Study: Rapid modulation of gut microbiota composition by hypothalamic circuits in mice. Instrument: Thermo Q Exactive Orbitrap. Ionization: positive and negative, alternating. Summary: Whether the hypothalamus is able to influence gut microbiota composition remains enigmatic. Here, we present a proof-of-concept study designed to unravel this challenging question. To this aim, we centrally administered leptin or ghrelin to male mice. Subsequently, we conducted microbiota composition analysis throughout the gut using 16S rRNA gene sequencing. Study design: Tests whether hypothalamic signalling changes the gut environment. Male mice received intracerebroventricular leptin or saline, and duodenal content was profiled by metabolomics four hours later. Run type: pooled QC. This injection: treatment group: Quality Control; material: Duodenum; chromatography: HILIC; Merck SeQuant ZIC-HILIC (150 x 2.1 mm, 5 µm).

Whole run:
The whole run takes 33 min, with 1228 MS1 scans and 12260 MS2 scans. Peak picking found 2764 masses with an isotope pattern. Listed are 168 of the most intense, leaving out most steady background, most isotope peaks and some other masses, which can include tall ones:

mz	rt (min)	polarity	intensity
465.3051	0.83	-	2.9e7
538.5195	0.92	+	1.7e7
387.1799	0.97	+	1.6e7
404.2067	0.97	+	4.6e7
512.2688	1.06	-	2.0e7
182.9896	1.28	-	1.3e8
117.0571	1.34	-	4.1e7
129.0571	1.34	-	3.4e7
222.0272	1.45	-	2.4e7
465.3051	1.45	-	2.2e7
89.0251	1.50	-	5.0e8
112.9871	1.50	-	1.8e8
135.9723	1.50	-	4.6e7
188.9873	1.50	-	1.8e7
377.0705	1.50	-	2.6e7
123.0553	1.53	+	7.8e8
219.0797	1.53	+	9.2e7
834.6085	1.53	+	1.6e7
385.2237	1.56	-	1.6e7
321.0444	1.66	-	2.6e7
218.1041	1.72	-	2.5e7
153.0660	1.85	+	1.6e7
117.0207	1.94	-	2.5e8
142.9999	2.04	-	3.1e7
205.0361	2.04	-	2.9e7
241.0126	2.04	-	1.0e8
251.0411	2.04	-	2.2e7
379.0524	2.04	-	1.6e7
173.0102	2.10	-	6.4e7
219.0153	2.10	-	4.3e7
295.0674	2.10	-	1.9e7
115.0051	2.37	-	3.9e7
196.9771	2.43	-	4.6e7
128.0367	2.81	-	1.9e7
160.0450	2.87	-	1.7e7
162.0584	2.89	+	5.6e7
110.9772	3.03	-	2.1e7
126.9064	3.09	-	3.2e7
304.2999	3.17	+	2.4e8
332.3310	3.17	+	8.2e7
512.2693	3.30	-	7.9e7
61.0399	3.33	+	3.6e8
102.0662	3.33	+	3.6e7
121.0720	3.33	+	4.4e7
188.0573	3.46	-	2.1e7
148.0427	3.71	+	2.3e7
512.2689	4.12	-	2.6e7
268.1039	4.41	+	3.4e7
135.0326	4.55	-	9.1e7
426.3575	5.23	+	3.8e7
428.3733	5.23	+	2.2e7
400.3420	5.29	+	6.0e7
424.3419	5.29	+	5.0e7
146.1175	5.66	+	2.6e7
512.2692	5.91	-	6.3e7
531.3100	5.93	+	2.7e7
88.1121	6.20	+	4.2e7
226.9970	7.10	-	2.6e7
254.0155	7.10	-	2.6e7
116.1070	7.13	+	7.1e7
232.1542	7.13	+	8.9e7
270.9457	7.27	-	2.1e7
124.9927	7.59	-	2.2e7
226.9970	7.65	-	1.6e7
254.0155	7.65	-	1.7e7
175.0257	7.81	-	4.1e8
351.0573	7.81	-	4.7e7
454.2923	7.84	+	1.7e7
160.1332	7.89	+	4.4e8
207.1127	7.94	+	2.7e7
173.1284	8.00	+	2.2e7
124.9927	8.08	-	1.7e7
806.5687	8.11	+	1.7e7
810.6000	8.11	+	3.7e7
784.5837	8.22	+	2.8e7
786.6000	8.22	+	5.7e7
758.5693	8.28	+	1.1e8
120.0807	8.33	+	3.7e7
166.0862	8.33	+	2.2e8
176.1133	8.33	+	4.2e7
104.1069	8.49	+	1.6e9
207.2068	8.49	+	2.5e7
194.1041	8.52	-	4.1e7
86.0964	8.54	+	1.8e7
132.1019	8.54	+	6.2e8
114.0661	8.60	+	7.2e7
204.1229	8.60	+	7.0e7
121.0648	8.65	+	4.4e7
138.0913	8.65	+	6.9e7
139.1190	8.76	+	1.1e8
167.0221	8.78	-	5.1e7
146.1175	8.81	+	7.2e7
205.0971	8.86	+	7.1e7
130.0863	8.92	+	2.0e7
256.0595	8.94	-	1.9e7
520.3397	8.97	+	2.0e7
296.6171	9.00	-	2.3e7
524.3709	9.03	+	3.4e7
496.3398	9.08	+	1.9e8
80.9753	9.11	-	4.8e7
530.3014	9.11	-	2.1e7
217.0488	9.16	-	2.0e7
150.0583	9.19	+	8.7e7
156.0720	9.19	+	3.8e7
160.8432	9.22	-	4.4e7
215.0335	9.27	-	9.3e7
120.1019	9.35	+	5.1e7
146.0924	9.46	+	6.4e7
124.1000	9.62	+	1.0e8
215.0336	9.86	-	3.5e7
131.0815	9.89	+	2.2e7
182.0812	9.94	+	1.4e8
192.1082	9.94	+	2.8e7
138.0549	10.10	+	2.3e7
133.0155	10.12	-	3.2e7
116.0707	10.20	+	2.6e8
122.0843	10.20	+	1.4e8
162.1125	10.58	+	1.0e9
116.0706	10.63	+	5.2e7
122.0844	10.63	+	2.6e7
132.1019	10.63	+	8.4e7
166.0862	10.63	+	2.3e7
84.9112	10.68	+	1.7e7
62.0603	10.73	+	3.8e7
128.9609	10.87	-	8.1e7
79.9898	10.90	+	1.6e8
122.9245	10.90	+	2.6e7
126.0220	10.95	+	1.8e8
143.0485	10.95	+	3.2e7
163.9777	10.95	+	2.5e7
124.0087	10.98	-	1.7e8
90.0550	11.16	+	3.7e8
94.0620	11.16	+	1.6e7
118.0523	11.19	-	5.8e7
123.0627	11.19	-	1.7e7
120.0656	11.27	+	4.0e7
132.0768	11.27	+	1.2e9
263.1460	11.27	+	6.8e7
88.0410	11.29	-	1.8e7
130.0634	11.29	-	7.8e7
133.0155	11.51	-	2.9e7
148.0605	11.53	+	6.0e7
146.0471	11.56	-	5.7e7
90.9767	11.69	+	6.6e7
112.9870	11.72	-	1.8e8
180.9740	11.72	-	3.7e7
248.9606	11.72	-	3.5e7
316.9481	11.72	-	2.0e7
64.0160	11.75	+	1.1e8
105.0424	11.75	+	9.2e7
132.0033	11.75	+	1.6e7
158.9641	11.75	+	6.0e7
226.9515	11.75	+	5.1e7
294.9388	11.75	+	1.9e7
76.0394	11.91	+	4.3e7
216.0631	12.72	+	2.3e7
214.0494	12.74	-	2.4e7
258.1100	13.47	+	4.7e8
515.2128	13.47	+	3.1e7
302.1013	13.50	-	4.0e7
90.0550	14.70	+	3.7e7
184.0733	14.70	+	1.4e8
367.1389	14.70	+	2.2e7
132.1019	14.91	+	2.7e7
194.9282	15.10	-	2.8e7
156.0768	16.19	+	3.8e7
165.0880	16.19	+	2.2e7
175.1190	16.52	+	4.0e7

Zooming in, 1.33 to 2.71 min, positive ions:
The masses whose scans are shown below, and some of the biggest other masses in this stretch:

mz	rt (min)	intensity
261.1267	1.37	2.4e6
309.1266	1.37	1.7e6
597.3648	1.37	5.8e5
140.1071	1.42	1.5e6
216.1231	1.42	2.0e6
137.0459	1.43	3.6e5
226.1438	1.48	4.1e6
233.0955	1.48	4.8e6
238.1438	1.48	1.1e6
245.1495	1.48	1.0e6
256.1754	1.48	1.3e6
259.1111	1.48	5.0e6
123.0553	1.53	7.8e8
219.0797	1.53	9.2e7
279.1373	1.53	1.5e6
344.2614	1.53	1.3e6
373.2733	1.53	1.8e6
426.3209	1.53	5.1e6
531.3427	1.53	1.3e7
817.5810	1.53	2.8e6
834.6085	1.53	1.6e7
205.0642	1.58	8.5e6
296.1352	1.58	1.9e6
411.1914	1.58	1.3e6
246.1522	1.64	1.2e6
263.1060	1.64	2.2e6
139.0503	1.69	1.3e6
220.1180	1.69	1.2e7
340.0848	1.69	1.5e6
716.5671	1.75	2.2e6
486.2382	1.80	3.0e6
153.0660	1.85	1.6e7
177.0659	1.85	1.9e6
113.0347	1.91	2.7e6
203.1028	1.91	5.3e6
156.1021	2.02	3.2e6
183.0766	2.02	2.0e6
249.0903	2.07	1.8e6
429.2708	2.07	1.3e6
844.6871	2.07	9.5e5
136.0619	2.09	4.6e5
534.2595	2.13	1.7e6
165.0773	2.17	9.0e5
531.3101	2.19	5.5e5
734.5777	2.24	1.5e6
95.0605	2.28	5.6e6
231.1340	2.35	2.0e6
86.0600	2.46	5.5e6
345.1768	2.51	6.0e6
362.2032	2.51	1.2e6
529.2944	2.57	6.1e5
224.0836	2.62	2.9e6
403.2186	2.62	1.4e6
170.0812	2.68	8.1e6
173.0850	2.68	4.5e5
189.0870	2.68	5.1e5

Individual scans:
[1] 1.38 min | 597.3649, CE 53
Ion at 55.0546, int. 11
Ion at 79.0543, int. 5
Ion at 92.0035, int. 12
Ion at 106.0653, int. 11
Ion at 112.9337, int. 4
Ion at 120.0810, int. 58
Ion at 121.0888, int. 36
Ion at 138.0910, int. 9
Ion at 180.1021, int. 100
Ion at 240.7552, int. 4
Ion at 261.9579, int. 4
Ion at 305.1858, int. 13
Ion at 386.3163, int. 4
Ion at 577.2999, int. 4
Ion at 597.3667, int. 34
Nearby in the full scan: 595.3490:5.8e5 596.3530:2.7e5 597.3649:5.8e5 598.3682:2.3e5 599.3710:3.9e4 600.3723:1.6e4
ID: Low-mass fragments fit 120.0810 C8H10N+, 106.0653 C7H8N+, 55.0546 C4H7+. Formula candidates: C33H49N4O6+, score 0.15.

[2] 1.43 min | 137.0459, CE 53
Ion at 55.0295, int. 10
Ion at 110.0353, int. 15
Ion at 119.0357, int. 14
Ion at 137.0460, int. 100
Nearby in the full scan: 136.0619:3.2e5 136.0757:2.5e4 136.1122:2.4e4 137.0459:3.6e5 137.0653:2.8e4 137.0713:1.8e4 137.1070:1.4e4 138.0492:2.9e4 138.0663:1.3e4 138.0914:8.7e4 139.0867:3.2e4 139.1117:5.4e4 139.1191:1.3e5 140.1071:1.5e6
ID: Tentatively Allopurinol, Oc1ncnc2n[nH]cc12 or a related isomer (C5H4N4O, [M+H]+). Confidence 0.52.
Structure candidates for C5H4N4O [M+H]+, most likely first: Allopurinol, Oc1ncnc2n[nH]cc12, p=0.48; Hypoxanthine, Oc1ncnc2nc[nH]c12, p=0.03; something else, p=0.49
Peak formulas, by exact mass: 55.0295 C2H3N2+ (C3H2N2O lost); 110.0353 C4H4N3O+ (HCN lost); 119.0357 C5H3N4+ (H2O lost); 137.0460 precursor

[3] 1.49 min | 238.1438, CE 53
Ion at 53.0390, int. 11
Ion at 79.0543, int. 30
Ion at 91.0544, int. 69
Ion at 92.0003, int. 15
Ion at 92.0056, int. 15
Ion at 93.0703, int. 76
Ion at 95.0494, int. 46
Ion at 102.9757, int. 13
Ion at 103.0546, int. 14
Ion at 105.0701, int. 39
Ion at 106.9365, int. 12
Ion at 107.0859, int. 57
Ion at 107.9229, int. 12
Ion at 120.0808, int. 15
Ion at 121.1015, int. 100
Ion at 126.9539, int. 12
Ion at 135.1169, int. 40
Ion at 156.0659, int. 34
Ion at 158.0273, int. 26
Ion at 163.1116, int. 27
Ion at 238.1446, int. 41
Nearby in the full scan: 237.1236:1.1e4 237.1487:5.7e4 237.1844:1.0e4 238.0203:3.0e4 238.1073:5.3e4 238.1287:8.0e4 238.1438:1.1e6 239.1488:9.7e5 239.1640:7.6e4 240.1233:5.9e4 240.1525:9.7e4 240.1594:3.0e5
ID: Precursor loses C2H5NO2 to 163.1116. Low-mass fragments fit 163.1116 C11H15O+, 156.0659 C7H10NO3+, 135.1169 C10H15+, 121.1015 C9H13+, 120.0808 C8H10N+, 107.0859 C8H11+, 105.0701 C8H9+, 103.0546 C8H7+, 95.0494 C6H7O+, 93.0703 C7H9+, 91.0544 C7H7+, 79.0543 C6H7+, 53.0390 C4H5+.

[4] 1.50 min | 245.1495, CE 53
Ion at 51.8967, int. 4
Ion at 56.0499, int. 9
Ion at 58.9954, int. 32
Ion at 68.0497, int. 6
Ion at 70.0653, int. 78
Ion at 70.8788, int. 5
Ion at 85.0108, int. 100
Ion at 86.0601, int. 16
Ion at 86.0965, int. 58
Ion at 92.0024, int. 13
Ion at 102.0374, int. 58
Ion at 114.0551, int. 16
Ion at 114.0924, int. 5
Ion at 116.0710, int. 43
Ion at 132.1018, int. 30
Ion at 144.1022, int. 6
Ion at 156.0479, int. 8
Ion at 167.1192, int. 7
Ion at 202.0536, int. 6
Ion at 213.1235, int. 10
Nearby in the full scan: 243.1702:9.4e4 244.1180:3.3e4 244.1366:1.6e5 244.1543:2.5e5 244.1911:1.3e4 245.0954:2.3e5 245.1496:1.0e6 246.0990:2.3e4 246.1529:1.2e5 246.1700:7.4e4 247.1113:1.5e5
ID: Likely formula C11H20N2O4 ([M+H]+, ion C11H21N2O4+). Confidence 0.71. Likely class: Carboxylic acids and derivatives.
Peak formulas, by exact mass: 56.0499 C3H6N+ (C8H15NO4 lost); 68.0497 C4H6N+ (C7H15NO4 lost); 70.0653 C4H8N+ (C7H13NO4 lost); 86.0601 C4H8NO+ (C7H13NO3 lost); 86.0965 C5H12N+ (C6H9NO4 lost); 114.0551 C5H8NO2+ (C6H13NO2 lost); 114.0924 C6H12NO+ (C5H9NO3 lost); 116.0710 C5H10NO2+ (C6H11NO2 lost); 132.1018 C6H14NO2+ (C5H7NO2 lost); 144.1022 C7H14NO2+ (C4H7NO2 lost); 213.1235 C10H17N2O3+ (CH4O lost)

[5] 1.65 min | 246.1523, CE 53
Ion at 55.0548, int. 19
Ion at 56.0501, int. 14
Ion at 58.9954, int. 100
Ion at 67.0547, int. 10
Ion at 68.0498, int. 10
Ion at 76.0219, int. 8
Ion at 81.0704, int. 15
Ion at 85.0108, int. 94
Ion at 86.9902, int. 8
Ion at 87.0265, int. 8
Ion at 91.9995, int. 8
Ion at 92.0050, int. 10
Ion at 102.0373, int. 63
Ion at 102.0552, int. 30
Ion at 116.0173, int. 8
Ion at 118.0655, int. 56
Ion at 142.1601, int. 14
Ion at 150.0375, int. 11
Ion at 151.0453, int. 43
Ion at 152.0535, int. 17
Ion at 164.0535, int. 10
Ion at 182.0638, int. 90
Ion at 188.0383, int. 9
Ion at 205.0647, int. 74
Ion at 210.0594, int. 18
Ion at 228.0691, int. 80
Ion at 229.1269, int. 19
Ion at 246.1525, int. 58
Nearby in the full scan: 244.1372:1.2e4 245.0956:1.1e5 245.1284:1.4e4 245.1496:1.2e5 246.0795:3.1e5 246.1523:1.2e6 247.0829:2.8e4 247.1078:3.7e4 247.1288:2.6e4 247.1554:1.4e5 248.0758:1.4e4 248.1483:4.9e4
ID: [M+H]+ of C12H23NO2S; best candidate, uncertain: 2-octyl-1,3-thiazolidine-4-carboxylic acid, CCCCCCCCC1NC(C(=O)O)CS1. Confidence 0.56.
Structure candidates for C12H23NO2S [M+H]+, most likely first: 2-octyl-1,3-thiazolidine-4-carboxylic acid, CCCCCCCCC1NC(C(=O)O)CS1, p=0.56; something else, p=0.44
Peak formulas, by exact mass: 55.0548 C4H7+ (C8H17NO2S lost); 56.0501 C3H6N+ (C9H18O2S lost); 58.9954 C2H3S+ (C10H21NO2 lost); 67.0547 C5H7+ (C7H17NO2S lost); 68.0498 C4H6N+ (C8H18O2S lost); 76.0219 C2H6NS+ (C10H18O2 lost); 81.0704 C6H9+ (C6H15NO2S lost); 85.0108 C4H5S+ (C8H19NO2 lost); 86.9902 C3H3OS+ (C9H21NO lost); 87.0265 C4H7S+ (C8H17NO2 lost); 102.0373 C4H8NS+ (C8H16O2 lost); 102.0552 C4H8NO2+ (C8H16S lost); 116.0173 C4H6NOS+ (C8H18O lost); 118.0655 C8H8N+; 142.1601 C9H20N+ (C3H4O2S lost); 229.1269 C12H21O2S+ (NH3 lost); 246.1525 precursor

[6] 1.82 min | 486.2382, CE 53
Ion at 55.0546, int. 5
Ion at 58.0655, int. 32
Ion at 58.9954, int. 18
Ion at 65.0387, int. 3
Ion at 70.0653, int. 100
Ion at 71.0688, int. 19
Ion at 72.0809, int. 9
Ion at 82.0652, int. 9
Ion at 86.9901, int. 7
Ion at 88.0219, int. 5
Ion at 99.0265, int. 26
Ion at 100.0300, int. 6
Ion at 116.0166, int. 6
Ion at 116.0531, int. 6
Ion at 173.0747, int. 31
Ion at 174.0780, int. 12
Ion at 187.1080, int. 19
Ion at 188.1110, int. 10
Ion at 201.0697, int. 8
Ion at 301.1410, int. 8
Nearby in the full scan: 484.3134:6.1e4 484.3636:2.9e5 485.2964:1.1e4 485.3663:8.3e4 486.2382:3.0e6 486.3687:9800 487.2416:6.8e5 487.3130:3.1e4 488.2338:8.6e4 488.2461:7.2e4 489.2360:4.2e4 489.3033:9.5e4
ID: Low-mass fragments fit 82.0652 C5H8N+, 72.0809 C4H10N+, 70.0653 C4H8N+, 58.0655 C3H8N+.

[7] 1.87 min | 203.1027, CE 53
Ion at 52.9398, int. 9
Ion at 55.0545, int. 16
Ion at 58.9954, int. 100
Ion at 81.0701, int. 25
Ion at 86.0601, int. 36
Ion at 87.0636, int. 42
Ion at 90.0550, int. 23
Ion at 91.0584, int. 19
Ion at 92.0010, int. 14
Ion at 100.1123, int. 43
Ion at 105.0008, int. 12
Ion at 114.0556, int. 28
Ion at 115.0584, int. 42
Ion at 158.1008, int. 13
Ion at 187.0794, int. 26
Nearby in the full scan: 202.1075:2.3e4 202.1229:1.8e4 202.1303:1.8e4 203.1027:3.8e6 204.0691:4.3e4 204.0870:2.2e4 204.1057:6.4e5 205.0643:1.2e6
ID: Tentative composition C8H15N2O4+. Much of the strong signal is not assigned to this ion.

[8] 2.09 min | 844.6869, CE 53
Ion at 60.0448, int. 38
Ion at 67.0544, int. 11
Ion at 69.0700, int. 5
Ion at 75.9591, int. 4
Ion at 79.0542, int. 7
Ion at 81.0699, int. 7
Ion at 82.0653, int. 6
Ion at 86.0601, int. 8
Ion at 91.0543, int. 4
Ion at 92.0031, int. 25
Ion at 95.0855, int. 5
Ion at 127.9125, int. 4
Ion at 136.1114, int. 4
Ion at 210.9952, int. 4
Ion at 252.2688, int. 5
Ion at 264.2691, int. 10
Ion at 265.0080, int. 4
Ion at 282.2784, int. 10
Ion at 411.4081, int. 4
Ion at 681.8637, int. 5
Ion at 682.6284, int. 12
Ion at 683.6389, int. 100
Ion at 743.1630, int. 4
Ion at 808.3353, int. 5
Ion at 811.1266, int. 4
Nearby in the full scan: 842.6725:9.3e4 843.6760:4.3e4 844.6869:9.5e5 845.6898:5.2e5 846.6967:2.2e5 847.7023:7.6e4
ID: Tentative composition C48H94NO10+.

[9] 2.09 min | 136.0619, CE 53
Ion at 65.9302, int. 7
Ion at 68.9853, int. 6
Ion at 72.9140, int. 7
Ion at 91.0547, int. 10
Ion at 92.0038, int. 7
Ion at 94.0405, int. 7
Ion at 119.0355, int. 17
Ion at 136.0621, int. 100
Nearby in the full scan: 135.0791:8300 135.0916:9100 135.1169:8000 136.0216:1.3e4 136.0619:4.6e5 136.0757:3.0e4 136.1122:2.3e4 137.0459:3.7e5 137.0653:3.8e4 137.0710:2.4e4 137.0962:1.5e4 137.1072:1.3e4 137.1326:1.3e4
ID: Composition C5H6N5+; not identified further.

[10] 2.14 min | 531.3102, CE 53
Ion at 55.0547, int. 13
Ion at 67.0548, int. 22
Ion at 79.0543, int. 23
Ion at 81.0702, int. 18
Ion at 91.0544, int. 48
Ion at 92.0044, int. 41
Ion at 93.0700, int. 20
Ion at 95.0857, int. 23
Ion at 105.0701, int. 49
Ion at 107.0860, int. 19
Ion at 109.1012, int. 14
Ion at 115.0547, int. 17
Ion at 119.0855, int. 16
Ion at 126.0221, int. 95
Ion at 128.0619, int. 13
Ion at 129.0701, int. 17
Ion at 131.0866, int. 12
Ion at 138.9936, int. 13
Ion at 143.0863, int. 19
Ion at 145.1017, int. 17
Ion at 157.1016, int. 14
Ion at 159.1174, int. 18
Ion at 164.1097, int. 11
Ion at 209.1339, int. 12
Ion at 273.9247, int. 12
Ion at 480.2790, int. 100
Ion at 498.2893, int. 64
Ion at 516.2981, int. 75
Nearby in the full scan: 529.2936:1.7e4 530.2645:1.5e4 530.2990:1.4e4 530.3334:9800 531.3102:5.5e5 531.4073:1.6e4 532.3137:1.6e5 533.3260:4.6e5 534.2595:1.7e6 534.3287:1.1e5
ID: Formula candidates: C26H47N2O7S+, score 0.58. If C26H47N2O7S+: fragments: 164.1097 C7H18NOS+, 159.1174 C12H15+, 157.1016 C12H13+, 145.1017 C11H13+, 143.0863 C11H11+, 131.0866 C10H11+, 129.0701 C10H9+, 126.0221 C2H8NO3S+, 119.0855 C9H11+, 115.0547 C9H7+, 109.1012 C8H13+, 107.0860 C8H11+, 105.0701 C8H9+, 95.0857 C7H11+, 93.0700 C7H9+, 91.0544 C7H7+, 81.0702 C6H9+, 79.0543 C6H7+, 67.0548 C5H7+, 55.0547 C4H7+.

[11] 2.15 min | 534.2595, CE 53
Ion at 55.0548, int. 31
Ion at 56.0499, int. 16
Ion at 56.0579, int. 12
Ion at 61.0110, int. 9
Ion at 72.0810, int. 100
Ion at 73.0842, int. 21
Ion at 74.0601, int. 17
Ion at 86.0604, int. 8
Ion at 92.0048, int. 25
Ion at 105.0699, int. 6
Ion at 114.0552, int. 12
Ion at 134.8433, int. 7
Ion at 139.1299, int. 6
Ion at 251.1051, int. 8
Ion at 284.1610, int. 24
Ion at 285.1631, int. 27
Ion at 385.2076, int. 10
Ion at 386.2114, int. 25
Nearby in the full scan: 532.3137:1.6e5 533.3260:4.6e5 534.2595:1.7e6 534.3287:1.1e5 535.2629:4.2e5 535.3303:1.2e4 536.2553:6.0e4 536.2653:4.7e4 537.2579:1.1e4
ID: Tentative composition C22H40N5O8S+. Confidence 0.66.
Peak formulas, by exact mass: 55.0548 C4H7+; 56.0499 C3H6N+; 61.0110 C2H5S+; 72.0810 C4H10N+; 74.0601 C3H8NO+; 86.0604 C4H8NO+; 105.0699 C8H9+; 114.0552 C5H8NO2+; 284.1610 C13H22N3O4+; 285.1631 C14H25N2O2S+; 385.2076 C17H29N4O6+ (C5H11NO2S lost); 386.2114 C18H32N3O4S+ (C4H8N2O4 lost)

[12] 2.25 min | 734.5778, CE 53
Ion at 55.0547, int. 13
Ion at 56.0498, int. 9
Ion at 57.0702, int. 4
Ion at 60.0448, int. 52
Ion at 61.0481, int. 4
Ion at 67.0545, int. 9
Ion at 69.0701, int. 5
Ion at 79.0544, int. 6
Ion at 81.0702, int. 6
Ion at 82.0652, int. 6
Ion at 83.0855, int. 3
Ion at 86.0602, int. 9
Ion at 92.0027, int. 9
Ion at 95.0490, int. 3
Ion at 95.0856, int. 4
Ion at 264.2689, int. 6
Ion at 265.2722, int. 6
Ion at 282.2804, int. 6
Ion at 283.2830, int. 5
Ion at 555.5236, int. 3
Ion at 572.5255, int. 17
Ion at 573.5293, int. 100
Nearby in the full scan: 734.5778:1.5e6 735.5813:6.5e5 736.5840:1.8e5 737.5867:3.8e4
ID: Tentative composition C40H80NO10+.

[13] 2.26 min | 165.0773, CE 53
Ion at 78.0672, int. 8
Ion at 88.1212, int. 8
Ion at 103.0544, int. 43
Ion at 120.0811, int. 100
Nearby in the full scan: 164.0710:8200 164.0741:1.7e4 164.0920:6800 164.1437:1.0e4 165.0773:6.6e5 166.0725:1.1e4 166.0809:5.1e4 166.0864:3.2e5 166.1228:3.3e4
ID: Composition C7H9N4O+; not identified further. This scan alone may not settle the call. Much of the strong signal is not assigned to this ion.

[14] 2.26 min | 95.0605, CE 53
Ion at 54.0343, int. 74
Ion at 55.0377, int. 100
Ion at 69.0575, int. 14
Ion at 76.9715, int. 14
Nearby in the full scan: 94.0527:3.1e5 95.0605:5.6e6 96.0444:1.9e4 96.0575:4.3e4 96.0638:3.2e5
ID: Tentative composition C5H7N2+. Much of the strong signal is not assigned to this ion.

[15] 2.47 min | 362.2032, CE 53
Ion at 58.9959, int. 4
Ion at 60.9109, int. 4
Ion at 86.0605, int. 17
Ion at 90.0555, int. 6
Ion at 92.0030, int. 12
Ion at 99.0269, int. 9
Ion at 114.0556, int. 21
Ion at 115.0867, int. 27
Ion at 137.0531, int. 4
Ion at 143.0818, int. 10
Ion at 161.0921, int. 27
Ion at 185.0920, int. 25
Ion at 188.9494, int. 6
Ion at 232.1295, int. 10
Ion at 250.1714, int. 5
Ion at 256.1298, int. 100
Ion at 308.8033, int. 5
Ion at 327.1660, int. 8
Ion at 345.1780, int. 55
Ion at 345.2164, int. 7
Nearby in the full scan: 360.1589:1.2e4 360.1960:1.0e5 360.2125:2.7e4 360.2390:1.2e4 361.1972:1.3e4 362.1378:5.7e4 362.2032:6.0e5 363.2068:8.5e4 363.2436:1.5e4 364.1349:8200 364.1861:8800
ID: Tentatively CC(=O)NC(C)C(=O)NC(C)C(=O)NC(C)C(=O)NC(C)C(=O)O or a related isomer (C14H24N4O6, [M+NH4]+). Confidence 0.64. Likely class: Polypeptides.
Peak formulas, by exact mass: 86.0605 C4H8NO+; 90.0555 C3H8NO2+; 114.0556 C5H8NO2+; 115.0867 C5H11N2O+; 143.0818 C6H11N2O2+; 161.0921 C6H13N2O3+; 185.0920 C8H13N2O3+ (C6H15N3O3 lost); 232.1295 C9H18N3O4+ (C5H10N2O2 lost); 256.1298 C11H18N3O4+ (C3H10N2O2 lost); 327.1660 C14H23N4O5+ (H2O + NH3 lost); 345.1780 C14H25N4O6+ (NH3 lost)

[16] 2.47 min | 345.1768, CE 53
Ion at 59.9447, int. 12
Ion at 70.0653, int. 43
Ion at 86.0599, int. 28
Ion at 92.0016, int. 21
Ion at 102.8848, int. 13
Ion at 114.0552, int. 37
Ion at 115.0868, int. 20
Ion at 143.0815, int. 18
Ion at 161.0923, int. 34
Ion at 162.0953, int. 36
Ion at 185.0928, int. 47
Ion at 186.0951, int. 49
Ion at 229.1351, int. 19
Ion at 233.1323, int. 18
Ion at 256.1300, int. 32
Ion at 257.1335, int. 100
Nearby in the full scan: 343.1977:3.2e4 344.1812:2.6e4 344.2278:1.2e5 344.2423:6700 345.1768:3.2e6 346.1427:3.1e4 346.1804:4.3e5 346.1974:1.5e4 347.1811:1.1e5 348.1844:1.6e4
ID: Appears at about the same time as scan 15, and the two masses fit one molecule, C14H24N4O6, as [M+NH4]+ there and [M+H]+ here. The ion is then C14H25N4O6+.

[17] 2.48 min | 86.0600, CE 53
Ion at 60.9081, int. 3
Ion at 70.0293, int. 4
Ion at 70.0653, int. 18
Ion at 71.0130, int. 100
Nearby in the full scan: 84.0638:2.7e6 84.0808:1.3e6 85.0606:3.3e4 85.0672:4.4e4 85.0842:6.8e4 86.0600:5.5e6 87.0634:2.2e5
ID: Tentative composition C4H8NO+. Much of the strong signal is not assigned to this ion.

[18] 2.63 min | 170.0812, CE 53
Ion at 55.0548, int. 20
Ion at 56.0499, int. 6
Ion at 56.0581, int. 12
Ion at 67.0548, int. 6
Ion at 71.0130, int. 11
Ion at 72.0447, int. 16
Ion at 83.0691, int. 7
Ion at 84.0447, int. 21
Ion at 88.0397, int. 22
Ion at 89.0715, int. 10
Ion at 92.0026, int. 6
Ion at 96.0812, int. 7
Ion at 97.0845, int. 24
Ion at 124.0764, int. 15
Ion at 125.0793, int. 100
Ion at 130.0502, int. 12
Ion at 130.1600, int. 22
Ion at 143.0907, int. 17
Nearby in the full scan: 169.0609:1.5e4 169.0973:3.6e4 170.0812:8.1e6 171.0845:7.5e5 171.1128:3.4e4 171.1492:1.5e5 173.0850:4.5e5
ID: Composition C8H12NO3+; not identified further. Much of the strong signal is not assigned to this ion.

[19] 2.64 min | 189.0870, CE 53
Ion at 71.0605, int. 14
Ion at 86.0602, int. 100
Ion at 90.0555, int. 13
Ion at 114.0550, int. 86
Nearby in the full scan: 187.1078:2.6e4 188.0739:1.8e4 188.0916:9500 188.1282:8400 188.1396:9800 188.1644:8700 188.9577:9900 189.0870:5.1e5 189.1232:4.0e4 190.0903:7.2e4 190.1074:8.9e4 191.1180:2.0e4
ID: Likely formula C7H12N2O4 ([M+H]+, ion C7H13N2O4+). Confidence 0.86. Likely class: Carboxylic acids and derivatives.
Peak formulas, by exact mass: 71.0605 C3H7N2+ (C4H6O4 lost); 86.0602 C4H8NO+ (C3H5NO3 lost); 90.0555 C3H8NO2+ (C4H5NO2 lost); 114.0550 C5H8NO2+ (C2H5NO2 lost)

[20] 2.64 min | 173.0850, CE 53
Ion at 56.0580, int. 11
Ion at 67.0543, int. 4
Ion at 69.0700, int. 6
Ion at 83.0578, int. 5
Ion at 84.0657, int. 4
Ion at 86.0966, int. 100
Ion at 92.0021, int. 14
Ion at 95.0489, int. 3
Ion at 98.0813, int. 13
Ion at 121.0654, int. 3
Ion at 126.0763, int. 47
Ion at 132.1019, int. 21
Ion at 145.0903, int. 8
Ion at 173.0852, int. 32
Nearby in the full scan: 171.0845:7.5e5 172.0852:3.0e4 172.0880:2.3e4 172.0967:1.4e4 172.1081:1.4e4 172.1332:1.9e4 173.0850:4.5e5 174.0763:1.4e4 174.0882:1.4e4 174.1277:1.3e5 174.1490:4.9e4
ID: Low-mass fragments fit 86.0966 C5H12N+, 69.0700 C5H9+.

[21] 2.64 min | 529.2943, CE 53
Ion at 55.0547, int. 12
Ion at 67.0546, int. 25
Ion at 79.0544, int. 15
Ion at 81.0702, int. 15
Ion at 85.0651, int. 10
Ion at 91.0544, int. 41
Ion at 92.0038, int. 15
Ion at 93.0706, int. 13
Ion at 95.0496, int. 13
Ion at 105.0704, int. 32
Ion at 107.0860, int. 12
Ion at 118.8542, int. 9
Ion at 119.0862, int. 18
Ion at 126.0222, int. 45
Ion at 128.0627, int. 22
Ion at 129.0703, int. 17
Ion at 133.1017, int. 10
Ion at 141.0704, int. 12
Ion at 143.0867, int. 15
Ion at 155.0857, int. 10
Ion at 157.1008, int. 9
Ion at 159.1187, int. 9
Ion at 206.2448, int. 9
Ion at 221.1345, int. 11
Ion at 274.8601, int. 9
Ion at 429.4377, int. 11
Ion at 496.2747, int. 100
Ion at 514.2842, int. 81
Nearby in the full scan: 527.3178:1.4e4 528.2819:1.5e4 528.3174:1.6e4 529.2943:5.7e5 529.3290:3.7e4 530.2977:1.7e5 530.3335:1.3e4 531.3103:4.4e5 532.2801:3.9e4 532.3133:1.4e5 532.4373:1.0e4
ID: Low-mass fragments fit 155.0857 C12H11+, 141.0704 C11H9+, 133.1017 C10H13+, 129.0703 C10H9+, 107.0860 C8H11+, 105.0704 C8H9+, 95.0496 C6H7O+, 91.0544 C7H7+, 85.0651 C5H9O+, 81.0702 C6H9+, 79.0544 C6H7+, 67.0546 C5H7+, 55.0547 C4H7+. Formula candidates: C26H45N2O7S+, score 0.41.

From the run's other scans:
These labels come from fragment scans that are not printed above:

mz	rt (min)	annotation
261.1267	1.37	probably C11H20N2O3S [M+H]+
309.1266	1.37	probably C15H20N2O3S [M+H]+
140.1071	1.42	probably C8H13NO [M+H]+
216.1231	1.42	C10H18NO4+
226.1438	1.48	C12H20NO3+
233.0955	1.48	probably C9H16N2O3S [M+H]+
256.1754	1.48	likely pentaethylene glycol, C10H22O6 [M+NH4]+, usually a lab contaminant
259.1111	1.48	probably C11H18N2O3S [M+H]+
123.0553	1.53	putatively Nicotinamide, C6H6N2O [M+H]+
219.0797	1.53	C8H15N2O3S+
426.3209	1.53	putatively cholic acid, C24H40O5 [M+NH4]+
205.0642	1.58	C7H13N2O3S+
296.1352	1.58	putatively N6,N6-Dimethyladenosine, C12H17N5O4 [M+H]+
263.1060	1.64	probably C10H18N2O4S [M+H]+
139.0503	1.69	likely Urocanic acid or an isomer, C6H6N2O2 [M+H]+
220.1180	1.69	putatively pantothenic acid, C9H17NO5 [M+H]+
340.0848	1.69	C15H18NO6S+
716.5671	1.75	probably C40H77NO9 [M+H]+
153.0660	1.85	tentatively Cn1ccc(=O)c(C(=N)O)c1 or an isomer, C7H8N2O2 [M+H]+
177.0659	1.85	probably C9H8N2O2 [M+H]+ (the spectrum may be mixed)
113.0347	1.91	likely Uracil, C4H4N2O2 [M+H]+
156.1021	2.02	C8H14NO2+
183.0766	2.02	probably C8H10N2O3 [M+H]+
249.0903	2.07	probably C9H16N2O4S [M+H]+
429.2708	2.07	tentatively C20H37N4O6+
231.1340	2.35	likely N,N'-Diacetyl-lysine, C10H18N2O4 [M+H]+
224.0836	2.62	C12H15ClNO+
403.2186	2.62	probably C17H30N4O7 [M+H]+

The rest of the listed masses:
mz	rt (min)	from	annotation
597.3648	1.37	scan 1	unknown
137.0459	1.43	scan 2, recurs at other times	tentatively Allopurinol or an isomer, C5H4N4O [M+H]+ (perhaps background, or a peak's tail)
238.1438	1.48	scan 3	unknown
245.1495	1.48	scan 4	probably C11H20N2O4 [M+H]+
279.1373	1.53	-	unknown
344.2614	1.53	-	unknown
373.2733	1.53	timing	probably [M+H-2H2O]+ of the molecule that gives 426.3209 (putatively cholic acid)
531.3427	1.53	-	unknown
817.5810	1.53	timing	probably [2M+H]+ of the molecule that gives 426.3209 (putatively cholic acid)
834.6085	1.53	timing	probably [2M+NH4]+ of the molecule that gives 426.3209 (putatively cholic acid)
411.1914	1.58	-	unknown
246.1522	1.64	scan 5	tentatively 2-octyl-1,3-thiazolidine-4-carboxylic acid, C12H23NO2S [M+H]+
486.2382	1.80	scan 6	unknown
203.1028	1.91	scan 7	tentatively C8H15N2O4+ (the spectrum may be mixed)
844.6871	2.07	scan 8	tentatively C48H94NO10+
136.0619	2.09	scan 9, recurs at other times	probably C5H6N5+ (perhaps background, or a peak's tail)
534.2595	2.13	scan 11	tentatively C22H40N5O8S+
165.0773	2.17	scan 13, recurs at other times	probably C7H9N4O+ (the spectrum may be mixed) (perhaps background, or a peak's tail)
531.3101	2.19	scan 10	unknown
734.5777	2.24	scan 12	tentatively C40H80NO10+
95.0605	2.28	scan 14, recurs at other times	tentatively C5H7N2+ (the spectrum may be mixed) (perhaps background, or a peak's tail)
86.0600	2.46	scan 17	tentatively C4H8NO+ (the spectrum may be mixed)
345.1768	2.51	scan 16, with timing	probably [M+H]+ of the molecule that gives 362.2032 (C14H24N4O6)
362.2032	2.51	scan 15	tentatively CC(=O)NC(C)C(=O)NC(C)C(=O)NC(C)C(=O)NC(C)C(=O)O or an isomer, C14H24N4O6 [M+NH4]+
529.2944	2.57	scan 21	unknown
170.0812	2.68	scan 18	probably C8H12NO3+ (the spectrum may be mixed)
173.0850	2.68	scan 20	unknown
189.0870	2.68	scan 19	probably C7H12N2O4 [M+H]+

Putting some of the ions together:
- At 1.53 min, 4 masses probably come from one molecule, putatively cholic acid (C24H40O5): 426.3209 [M+NH4]+, 373.2733 [M+H-2H2O]+, 817.5810 [2M+H]+ and 834.6085 [2M+NH4]+.
- At 2.51 min, 2 masses probably come from one molecule, tentatively CC(=O)NC(C)C(=O)NC(C)C(=O)NC(C)C(=O)NC(C)C(=O)O or an isomer (C14H24N4O6): 362.2032 [M+NH4]+ and 345.1768 [M+H]+.